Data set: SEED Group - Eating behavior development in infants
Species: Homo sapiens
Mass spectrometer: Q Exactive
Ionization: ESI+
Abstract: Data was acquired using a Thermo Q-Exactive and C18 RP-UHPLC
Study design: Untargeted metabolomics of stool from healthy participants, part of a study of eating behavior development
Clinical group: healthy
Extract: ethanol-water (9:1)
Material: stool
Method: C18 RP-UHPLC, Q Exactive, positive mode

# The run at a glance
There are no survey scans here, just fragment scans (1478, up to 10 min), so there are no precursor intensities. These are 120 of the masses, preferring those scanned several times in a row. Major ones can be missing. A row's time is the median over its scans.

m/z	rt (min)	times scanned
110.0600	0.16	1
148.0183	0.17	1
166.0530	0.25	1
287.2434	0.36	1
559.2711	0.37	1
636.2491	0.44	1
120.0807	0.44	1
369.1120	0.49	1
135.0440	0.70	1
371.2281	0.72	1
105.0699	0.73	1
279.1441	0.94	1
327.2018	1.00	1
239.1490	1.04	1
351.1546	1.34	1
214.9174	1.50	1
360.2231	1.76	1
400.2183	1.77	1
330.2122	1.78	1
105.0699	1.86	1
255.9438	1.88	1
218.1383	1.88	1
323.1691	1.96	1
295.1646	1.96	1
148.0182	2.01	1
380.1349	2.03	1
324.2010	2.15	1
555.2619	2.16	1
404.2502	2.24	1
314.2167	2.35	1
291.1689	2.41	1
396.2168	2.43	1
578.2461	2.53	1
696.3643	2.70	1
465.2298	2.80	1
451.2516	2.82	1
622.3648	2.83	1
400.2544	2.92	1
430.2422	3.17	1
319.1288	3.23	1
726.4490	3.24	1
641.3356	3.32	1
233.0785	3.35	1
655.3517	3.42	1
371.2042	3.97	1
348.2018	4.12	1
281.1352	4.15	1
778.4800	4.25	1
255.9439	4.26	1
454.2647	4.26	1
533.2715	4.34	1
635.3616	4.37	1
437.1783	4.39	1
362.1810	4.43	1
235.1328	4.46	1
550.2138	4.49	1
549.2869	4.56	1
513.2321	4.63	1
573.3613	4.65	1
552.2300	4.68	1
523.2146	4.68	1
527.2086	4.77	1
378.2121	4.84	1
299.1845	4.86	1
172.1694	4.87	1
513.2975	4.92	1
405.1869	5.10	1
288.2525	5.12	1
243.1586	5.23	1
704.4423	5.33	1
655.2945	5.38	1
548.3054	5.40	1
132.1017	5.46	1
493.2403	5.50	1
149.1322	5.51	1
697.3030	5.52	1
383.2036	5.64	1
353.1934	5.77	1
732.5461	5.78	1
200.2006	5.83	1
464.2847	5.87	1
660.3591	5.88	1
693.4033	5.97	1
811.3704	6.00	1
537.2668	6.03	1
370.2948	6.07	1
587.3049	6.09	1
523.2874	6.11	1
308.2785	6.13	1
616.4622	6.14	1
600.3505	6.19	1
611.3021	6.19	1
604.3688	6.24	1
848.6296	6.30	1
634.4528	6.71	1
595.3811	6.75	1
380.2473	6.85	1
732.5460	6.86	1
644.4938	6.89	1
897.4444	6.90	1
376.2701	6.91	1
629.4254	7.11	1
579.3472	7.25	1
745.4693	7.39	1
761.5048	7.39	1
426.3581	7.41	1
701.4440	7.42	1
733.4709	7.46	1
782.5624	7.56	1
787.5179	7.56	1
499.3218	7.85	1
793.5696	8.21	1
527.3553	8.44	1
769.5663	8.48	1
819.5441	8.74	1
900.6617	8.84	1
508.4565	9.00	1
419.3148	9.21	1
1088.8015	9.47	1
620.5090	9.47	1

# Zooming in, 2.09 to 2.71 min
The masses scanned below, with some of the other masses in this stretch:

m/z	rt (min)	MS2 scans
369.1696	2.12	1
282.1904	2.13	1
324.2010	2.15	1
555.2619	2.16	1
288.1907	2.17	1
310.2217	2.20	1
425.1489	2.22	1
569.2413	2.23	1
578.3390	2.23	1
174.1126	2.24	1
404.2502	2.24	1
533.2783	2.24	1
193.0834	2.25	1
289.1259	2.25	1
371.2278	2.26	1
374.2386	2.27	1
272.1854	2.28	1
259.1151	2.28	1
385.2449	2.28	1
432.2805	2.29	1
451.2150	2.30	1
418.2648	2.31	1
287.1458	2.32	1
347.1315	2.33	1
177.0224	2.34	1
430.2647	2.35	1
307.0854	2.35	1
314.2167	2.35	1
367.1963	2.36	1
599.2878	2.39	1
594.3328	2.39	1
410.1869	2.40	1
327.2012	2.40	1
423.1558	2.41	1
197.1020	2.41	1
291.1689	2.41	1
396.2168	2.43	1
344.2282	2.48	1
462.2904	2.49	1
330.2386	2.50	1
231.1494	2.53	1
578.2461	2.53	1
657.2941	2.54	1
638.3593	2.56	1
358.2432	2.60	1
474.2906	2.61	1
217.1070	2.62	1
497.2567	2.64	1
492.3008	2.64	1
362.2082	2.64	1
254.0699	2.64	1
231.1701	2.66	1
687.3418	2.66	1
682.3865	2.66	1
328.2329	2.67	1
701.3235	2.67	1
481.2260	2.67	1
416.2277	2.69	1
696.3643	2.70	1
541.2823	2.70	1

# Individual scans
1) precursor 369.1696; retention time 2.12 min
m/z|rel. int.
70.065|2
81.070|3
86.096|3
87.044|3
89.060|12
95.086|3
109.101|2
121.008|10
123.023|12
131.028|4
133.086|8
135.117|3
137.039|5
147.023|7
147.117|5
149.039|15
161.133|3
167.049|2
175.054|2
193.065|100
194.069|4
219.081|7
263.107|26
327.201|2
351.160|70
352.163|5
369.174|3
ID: Formula only (level 4): ion C22H25O5+; adduct uncertain.
Fragment ions:
147.117: C11H15+
193.065: C14H9O+ (loss of C8H16O4)
219.081: C16H11O+ (loss of C6H14O4)
263.107: C18H15O2+ (loss of C4H10O3)
351.160: C22H23O4+ (loss of H2O)
369.174: precursor

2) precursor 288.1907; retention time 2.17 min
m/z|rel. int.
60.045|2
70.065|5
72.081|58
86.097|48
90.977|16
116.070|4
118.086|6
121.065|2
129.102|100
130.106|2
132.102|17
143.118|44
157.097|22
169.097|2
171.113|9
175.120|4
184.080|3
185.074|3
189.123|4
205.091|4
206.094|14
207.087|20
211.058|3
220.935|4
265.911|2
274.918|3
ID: C13H26N3O4+; most likely C13H25N3O4 as [M+H]+. No structure assigned. Estimated probability 0.97.
Fragment ions:
70.065: C4H8N+
72.081: C4H10N+
86.097: C5H12N+
118.086: C5H12NO2+ (loss of C8H14N2O2)
129.102: C6H13N2O+ (loss of C7H13NO3)
132.102: C6H14NO2+ (loss of C7H12N2O2)
143.118: C7H15N2O+ (loss of C6H11NO3)
157.097: C7H13N2O2+ (loss of C6H13NO2)
171.113: C8H15N2O2+ (loss of C5H11NO2)
189.123: C8H17N2O3+ (loss of C5H9NO)
Candidates for C13H25N3O4 [M+H]+, with the chance of each:
Gly-Ile-Val, CCC(C)C(NC(=O)CN)C(=O)NC(C(=O)O)C(C)C 7%
Gly-Val-Ile, CCC(C)C(NC(=O)C(NC(=O)CN)C(C)C)C(=O)O 6%
not listed 87%

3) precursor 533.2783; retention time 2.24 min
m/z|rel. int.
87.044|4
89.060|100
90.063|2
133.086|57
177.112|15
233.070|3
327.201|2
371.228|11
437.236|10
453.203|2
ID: C22H45O14+; most likely C22H44O14 as [M+H]+. No structure assigned. Estimated probability 0.93. Class: Organooxygen compounds.
Fragment ions:
89.060: C4H9O2+
177.112: C8H17O4+
371.228: C16H35O9+ (loss of C6H10O5)
437.236: C20H37O10+
Candidates for C22H44O14 [M+H]+, with the chance of each:
OCCOCCOCCOCCOCCOCCOCCOCCOC1OC(CO)C(O)C(O)C1O (in silico) 19%
not listed 81%

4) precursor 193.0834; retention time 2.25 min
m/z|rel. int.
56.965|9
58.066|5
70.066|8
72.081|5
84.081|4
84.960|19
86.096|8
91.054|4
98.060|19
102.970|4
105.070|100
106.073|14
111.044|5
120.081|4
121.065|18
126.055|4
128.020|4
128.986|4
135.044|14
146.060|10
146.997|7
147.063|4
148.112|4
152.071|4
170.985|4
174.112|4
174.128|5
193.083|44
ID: Composition C9H14NaO3+; not identified further. Another ion of the same compound would help confirm this. Estimated probability 0.97.
Fragment ions:
91.054: C7H7+
105.070: C8H9+
111.044: C6H7O2+ (loss of C3H7NaO)
121.065: C8H9O+
193.083: precursor

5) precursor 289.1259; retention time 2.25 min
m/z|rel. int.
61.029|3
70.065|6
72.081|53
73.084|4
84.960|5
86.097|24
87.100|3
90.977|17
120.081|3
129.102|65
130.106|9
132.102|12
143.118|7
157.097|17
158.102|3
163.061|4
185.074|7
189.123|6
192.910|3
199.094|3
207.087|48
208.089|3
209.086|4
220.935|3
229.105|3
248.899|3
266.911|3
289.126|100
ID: Fragments with one fitting formula: 157.097 C7H13N2O2+, 143.118 C7H15N2O+, 132.102 C6H14NO2+, 129.102 C6H13N2O+, 86.097 C5H12N+, 72.081 C4H10N+, 70.065 C4H8N+. Often a marker: 86.097 (leucine or isoleucine immonium); isomers are possible. No confident formula. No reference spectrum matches.

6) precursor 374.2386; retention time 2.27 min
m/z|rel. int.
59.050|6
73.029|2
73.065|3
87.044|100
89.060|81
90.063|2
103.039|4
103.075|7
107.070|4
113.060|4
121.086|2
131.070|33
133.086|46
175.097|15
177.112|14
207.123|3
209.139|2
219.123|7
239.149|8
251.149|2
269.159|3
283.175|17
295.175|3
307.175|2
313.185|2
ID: C15H36NO9+; most likely C15H32O9 as [M+NH4]+. No structure assigned. Estimated probability 0.94. Class: Organooxygen compounds.
Fragment ions:
59.050: C3H7O+
87.044: C4H7O2+
89.060: C4H9O2+
103.075: C5H11O2+
131.070: C6H11O3+
175.097: C8H15O4+
177.112: C8H17O4+
239.149: C10H23O6+ (loss of C5H13NO3)
283.175: C12H27O7+ (loss of C3H9NO2)
Candidates for C15H32O9 [M+NH4]+, with the chance of each:
OCCOCCOCCOCCOCCOCCOCC(O)CO 16%
not listed 84%

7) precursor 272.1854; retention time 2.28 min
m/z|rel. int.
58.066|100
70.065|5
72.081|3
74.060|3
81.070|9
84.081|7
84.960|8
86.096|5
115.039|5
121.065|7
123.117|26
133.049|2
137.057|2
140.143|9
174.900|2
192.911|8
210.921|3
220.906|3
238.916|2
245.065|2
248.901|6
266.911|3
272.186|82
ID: C14H26NO4+; most likely C14H25NO4 as [M+H]+. No structure assigned. Estimated probability 0.93. Class: Fatty Acyls.
Fragment ions:
58.066: C3H8N+
70.065: C4H8N+
81.070: C6H9+ (loss of C8H17NO4)
84.081: C5H10N+ (loss of C9H16O4)
86.096: C5H12N+ (loss of C9H14O4)
115.039: C5H7O3+ (loss of C9H19NO)
121.065: C8H9O+
123.117: C9H15+ (loss of C5H11NO4)
140.143: C9H18N+ (loss of C5H8O4)
272.186: precursor
Candidates for C14H25NO4 [M+H]+, with the chance of each:
COC(=O)CCC(=O)OC1CC(C)(C)NC(C)(C)C1 25%
CC1(C)CC(OC(=O)CCCC(=O)O)CC(C)(C)N1 23%
CC(CC(=O)OC1CC(C)(C)NC(C)(C)C1)C(=O)O 4%
not listed 48%

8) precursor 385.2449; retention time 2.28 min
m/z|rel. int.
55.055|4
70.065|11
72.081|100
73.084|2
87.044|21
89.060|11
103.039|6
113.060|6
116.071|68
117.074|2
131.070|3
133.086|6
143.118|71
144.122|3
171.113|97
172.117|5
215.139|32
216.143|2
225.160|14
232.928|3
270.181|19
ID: C18H33N4O5+; most likely C18H32N4O5 as [M+H]+. No structure assigned. Estimated probability 0.98.
Fragment ions:
70.065: C4H8N+
72.081: C4H10N+
87.044: C4H7O2+
103.039: C4H7O3+
113.060: C6H9O2+
116.071: C5H10NO2+
143.118: C7H15N2O+
171.113: C8H15N2O2+
215.139: C10H19N2O3+ (loss of C8H14N2O2)
225.160: C12H21N2O2+ (loss of C6H12N2O3)
270.181: C13H24N3O3+ (loss of C5H9NO2)

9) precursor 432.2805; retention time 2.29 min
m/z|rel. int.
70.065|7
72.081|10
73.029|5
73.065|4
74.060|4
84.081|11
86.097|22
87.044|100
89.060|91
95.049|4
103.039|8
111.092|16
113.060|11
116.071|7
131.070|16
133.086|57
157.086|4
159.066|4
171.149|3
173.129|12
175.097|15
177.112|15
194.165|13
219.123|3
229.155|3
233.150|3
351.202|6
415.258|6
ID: Composition C18H42NO10+; not identified further. Estimated probability 0.93. Class: Organooxygen compounds.
Fragment ions:
73.029: C3H5O2+
87.044: C4H7O2+
89.060: C4H9O2+
103.039: C4H7O3+
113.060: C6H9O2+
131.070: C6H11O3+
157.086: C8H13O3+
159.066: C7H11O4+
175.097: C8H15O4+
177.112: C8H17O4+
351.202: C16H31O8+

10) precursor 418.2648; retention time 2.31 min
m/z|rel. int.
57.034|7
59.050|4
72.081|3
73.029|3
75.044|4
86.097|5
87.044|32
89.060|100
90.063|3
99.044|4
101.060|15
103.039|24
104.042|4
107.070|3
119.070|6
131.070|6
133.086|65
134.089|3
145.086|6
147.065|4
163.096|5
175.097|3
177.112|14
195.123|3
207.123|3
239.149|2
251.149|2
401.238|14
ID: C17H40NO10+; most likely C17H36O10 as [M+NH4]+. No structure assigned. Estimated probability 0.99.
Fragment ions:
57.034: C3H5O+
75.044: C3H7O2+
87.044: C4H7O2+
89.060: C4H9O2+
99.044: C5H7O2+
101.060: C5H9O2+
103.039: C4H7O3+
119.070: C5H11O3+
131.070: C6H11O3+
145.086: C7H13O3+
163.096: C7H15O4+
177.112: C8H17O4+
401.238: C17H37O10+ (loss of NH3)

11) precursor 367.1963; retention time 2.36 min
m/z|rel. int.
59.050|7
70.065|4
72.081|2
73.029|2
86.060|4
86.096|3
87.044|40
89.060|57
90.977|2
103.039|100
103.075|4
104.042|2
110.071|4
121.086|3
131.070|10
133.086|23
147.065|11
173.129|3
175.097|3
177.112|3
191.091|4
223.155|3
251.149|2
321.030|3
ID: C16H31O9+; most likely C16H30O9 as [M+H]+. No structure assigned. Estimated probability 0.92.
Fragment ions:
59.050: C3H7O+
87.044: C4H7O2+
89.060: C4H9O2+
103.039: C4H7O3+
103.075: C5H11O2+
131.070: C6H11O3+
147.065: C6H11O4+
191.091: C8H15O5+ (loss of C8H16O4)
Candidates for C16H30O9 [M+H]+, with the chance of each:
O=C1COCCOCCOCCOCCOCCOCCOCCO1 (in silico) 17%
not listed 83%

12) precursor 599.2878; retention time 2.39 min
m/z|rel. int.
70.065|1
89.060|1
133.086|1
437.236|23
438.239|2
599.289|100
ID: C24H48NaO15+; most likely C24H48O15 as [M+Na]+. No structure assigned. Estimated probability 0.92. Class: Organooxygen compounds. Another ion of the same compound would help confirm this.
Fragment ions:
437.236: C18H38NaO10+ (loss of C6H10O5)
599.289: precursor

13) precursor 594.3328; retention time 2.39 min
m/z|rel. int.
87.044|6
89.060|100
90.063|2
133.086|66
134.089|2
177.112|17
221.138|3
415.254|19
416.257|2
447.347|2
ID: Comes out with scan 12, and the two masses fit one molecule, C24H48O15, as [M+Na]+ there and [M+NH4]+ here. The ion is then C24H52NO15+.
Fragment ions:
87.044: C4H7O2+
89.060: C4H9O2+
177.112: C8H17O4+
415.254: C18H39O10+ (loss of C6H13NO5)
Candidates for C24H48O15 [M+NH4]+, with the chance of each:
OCCOCCOCCOCCOCCOCCOCCOCCOCCOC1OC(CO)C(O)C(O)C1O (in silico) 21%
not listed 79%

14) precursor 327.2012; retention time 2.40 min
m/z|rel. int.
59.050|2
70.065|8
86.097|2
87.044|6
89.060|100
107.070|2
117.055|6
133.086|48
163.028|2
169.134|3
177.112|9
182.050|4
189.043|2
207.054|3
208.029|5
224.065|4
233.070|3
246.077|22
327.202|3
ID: heptaethylene glycol, OCCOCCOCCOCCOCCOCCOCCO; C14H30O8, [M+H]+. No standard was run. Estimated probability 0.94. Class: Organooxygen compounds.
Fragment ions:
87.044: C4H7O2+
89.060: C4H9O2+
117.055: C5H9O3+
177.112: C8H17O4+ (loss of C6H14O4)
327.202: precursor
Candidates for C14H30O8 [M+H]+, with the chance of each:
heptaethylene glycol, OCCOCCOCCOCCOCCOCCOCCO 94%
not listed 6%

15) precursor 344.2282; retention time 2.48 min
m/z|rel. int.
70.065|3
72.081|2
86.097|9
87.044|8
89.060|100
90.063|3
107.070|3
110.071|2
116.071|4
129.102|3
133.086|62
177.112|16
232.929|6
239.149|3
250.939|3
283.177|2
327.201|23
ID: heptaethylene glycol, OCCOCCOCCOCCOCCOCCOCCO; C14H30O8, [M+NH4]+. No standard was run. Estimated probability 0.95.
Fragment ions:
87.044: C4H7O2+
89.060: C4H9O2+
177.112: C8H17O4+
327.201: C14H31O8+ (loss of NH3)
Candidates for C14H30O8 [M+NH4]+, with the chance of each:
heptaethylene glycol, OCCOCCOCCOCCOCCOCCOCCO 95%
not listed 5%

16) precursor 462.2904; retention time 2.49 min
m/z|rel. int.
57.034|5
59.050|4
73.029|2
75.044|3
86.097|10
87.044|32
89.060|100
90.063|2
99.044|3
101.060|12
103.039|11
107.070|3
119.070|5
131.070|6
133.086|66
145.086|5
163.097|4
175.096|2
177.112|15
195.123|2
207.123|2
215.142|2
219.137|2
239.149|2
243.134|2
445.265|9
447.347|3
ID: Composition C19H44NO11+; not identified further. Estimated probability 0.98.
Fragment ions:
57.034: C3H5O+
87.044: C4H7O2+
89.060: C4H9O2+
101.060: C5H9O2+
103.039: C4H7O3+
119.070: C5H11O3+
131.070: C6H11O3+
145.086: C7H13O3+
177.112: C8H17O4+
445.265: C19H41O11+ (loss of NH3)

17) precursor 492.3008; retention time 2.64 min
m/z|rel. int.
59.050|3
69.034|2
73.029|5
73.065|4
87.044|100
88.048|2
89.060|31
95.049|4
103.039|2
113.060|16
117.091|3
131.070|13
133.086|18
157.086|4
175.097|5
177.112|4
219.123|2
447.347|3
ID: [M+NH4]+ of C20H42O12; a weak lead is OCCOCCOCCOCCOCCOOCCOCCOCCOCCOCCO or something close to it. Estimated probability 0.52.
Fragment ions:
73.029: C3H5O2+
87.044: C4H7O2+
89.060: C4H9O2+
95.049: C6H7O+
113.060: C6H9O2+
131.070: C6H11O3+
175.097: C8H15O4+
Candidates for C20H42O12 [M+NH4]+, with the chance of each:
OCCOCCOCCOCCOCCOOCCOCCOCCOCCOCCO 20%
not listed 80%

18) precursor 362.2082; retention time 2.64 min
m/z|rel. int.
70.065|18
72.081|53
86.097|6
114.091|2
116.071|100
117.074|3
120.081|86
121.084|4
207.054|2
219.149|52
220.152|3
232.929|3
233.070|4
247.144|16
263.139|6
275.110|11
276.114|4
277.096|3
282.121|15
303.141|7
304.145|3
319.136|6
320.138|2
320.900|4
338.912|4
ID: [M+H]+ of C19H27N3O4; a weak lead is Val-Phe-Pro, CC(C)C(N)C(=O)NC(Cc1ccccc1)C(=O)N1CCCC1C(=O)O or something close to it. Estimated probability 0.51. Class: Carboxylic acids and derivatives.
Fragment ions:
70.065: C4H8N+
72.081: C4H10N+
86.097: C5H12N+
116.071: C5H10NO2+
120.081: C8H10N+
219.149: C13H19N2O+ (loss of C6H9NO3)
247.144: C14H19N2O2+ (loss of C5H9NO2)
263.139: C14H19N2O3+ (loss of C5H9NO)
Candidates for C19H27N3O4 [M+H]+, with the chance of each:
Val-Phe-Pro, CC(C)C(N)C(=O)NC(Cc1ccccc1)C(=O)N1CCCC1C(=O)O 43%
not listed 57%

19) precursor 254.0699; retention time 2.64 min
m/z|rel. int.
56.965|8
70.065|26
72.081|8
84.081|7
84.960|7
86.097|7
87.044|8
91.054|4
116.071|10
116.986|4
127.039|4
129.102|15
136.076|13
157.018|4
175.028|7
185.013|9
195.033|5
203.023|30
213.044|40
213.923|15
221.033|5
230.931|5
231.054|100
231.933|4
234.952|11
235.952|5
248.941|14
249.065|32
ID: Reads as metal adduct ion. Estimated probability 0.53.

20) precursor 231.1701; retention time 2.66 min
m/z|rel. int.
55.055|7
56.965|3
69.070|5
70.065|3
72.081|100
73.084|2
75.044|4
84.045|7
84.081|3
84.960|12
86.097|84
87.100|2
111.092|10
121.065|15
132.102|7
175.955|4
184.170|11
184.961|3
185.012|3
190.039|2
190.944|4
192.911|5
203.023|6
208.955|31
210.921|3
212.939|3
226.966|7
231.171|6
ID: [M+H]+ of C11H22N2O3; a weak lead is ValylIsoleucine, CCC(C)C(NC(=O)C(N)C(C)C)C(=O)O or something close to it. Estimated probability 0.51. Class: Carboxylic acids and derivatives.
Fragment ions:
55.055: C4H7+ (loss of C7H16N2O3)
69.070: C5H9+ (loss of C6H14N2O3)
72.081: C4H10N+ (loss of C7H13NO3)
75.044: C3H7O2+ (loss of C8H16N2O)
84.045: C4H6NO+ (loss of C7H17NO2)
86.097: C5H12N+ (loss of C6H11NO3)
111.092: C6H11N2+ (loss of C5H12O3)
121.065: C8H9O+
132.102: C6H14NO2+ (loss of C5H9NO)
231.171: precursor

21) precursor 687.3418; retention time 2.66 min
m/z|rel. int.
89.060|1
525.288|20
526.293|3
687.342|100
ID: C28H56NaO17+; most likely C28H56O17 as [M+Na]+. No structure assigned. Estimated probability 0.78.
Fragment ions:
89.060: C4H9O2+
525.288: C22H46NaO12+ (loss of C6H10O5)
687.342: precursor
Candidates for C28H56O17 [M+Na]+, with the chance of each:
OCCOCCOCCOCCOCCOCCOCCOCCOCCOCCOCCOC1OC(CO)C(O)C(O)C1O (in silico) 18%
not listed 82%

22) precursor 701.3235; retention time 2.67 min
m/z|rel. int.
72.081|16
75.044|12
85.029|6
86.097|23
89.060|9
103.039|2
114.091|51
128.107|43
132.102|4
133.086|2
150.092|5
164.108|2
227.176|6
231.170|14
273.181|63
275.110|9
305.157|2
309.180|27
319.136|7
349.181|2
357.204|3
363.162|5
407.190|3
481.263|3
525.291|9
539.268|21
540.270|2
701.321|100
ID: Mass differences fit C6H8O6 to 525.291. Fragments with one fitting formula: 150.092 C9H12NO+, 132.102 C6H14NO2+, 128.107 C7H14NO+, 114.091 C6H12NO+, 89.060 C4H9O2+, 86.097 C5H12N+, 85.029 C4H5O2+, 75.044 C3H7O2+, 72.081 C4H10N+. Often a marker: 86.097 (leucine or isoleucine immonium); isomers are possible. No confident formula. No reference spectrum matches.

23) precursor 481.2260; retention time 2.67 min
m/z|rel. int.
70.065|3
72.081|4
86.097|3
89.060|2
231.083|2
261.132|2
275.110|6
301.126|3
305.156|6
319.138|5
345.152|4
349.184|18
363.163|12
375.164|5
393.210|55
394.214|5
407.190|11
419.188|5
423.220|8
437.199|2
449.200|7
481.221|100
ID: Best ion formula, uncertain: C19H38NaO12+. Another ion of the same compound would help confirm this. Estimated probability 0.74.
Fragment ions:
261.132: C10H22NaO6+
275.110: C10H20NaO7+
301.126: C12H22NaO7+ (loss of C7H16O5)
305.156: C12H26NaO7+ (loss of C7H12O5)
319.138: C12H24NaO8+ (loss of C7H14O4)
345.152: C14H26NaO8+ (loss of C5H12O4)
349.184: C14H30NaO8+ (loss of C5H8O4)
419.188: C17H32NaO10+ (loss of C2H6O2)
423.220: C17H36NaO10+ (loss of C2H2O2)
449.200: C18H34NaO11+ (loss of CH4O)
481.221: precursor

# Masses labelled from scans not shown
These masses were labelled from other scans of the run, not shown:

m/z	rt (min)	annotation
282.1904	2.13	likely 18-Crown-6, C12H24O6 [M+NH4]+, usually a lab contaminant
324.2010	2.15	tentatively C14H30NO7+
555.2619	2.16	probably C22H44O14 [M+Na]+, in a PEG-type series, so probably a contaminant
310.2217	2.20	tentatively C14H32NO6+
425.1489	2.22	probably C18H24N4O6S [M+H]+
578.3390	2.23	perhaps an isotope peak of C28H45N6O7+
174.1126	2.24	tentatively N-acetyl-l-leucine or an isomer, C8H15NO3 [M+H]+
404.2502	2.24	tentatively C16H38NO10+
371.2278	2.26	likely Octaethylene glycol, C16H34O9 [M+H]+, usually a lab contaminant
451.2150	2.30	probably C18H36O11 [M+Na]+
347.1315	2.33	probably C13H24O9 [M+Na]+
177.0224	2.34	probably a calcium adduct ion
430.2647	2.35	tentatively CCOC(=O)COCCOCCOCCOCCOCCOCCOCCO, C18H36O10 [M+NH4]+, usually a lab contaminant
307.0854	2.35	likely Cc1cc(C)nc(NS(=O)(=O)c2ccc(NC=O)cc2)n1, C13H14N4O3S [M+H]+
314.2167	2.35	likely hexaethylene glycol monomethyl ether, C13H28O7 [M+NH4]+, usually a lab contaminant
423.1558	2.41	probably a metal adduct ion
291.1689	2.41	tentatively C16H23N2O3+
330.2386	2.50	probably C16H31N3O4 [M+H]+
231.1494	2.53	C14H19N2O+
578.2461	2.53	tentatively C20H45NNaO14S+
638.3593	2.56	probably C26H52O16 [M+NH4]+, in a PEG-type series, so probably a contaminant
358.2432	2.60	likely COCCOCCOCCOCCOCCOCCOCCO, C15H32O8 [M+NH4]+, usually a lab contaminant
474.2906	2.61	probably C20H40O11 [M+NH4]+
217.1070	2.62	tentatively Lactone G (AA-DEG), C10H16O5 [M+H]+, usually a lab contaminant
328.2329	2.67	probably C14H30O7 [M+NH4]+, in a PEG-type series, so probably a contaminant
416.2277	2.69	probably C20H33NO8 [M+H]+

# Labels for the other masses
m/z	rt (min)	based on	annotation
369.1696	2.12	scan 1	C22H25O5+
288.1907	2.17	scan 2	probably C13H25N3O4 [M+H]+
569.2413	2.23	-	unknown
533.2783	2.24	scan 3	probably C22H44O14 [M+H]+
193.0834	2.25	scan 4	probably C9H14NaO3+
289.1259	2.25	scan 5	unknown
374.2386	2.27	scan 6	probably C15H32O9 [M+NH4]+, in a PEG-type series, so probably a contaminant
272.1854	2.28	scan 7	probably C14H25NO4 [M+H]+
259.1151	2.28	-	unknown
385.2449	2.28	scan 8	probably C18H32N4O5 [M+H]+
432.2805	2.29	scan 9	C18H42NO10+
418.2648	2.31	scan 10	probably C17H36O10 [M+NH4]+, in a PEG-type series, so probably a contaminant
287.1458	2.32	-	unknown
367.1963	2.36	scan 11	probably C16H30O9 [M+H]+
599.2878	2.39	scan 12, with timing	probably [M+Na]+ of the molecule that gives 594.3328 (C24H48O15), in a PEG-type series, so probably a contaminant
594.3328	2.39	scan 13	probably C24H48O15 [M+NH4]+, in a PEG-type series, so probably a contaminant
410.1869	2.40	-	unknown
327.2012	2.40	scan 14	heptaethylene glycol, C14H30O8 [M+H]+, usually a lab contaminant
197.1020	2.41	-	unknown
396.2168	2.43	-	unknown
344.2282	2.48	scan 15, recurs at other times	heptaethylene glycol, C14H30O8 [M+NH4]+, usually a lab contaminant (perhaps background, or a peak's tail)
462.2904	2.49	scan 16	C19H44NO11+, in a PEG-type series, so probably a contaminant
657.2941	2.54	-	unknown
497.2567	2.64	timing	probably [M+Na]+ of the molecule that gives 492.3008 (tentatively OCCOCCOCCOCCOCCOOCCOCCOCCOCCOCCO or an isomer), usually a lab contaminant
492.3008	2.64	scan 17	tentatively OCCOCCOCCOCCOCCOOCCOCCOCCOCCOCCO or an isomer, C20H42O12 [M+NH4]+, usually a lab contaminant
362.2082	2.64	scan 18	tentatively Val-Phe-Pro or an isomer, C19H27N3O4 [M+H]+
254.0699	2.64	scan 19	probably a metal adduct ion
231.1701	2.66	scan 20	tentatively ValylIsoleucine or an isomer, C11H22N2O3 [M+H]+
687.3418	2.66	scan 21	probably C28H56O17 [M+Na]+, in a PEG-type series, so probably a contaminant
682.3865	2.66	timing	probably [M+NH4]+ of the molecule that gives 687.3418 (C28H56O17), in a PEG-type series, so probably a contaminant
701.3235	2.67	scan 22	unknown
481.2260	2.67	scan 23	tentatively C19H38NaO12+
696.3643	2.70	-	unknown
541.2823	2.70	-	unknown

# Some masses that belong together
- At 2.39 min, 2 masses probably come from one molecule, C24H48O15, in a PEG-type series, so probably a contaminant: 594.3328 [M+NH4]+ and 599.2878 [M+Na]+.
- At 2.64 min, 2 masses probably come from one molecule, tentatively OCCOCCOCCOCCOCCOOCCOCCOCCOCCOCCO or an isomer (C20H42O12), usually a lab contaminant: 492.3008 [M+NH4]+ and 497.2567 [M+Na]+.
- At 2.66 min, 2 masses probably come from one molecule, C28H56O17, in a PEG-type series, so probably a contaminant: 687.3418 [M+Na]+ and 682.3865 [M+NH4]+.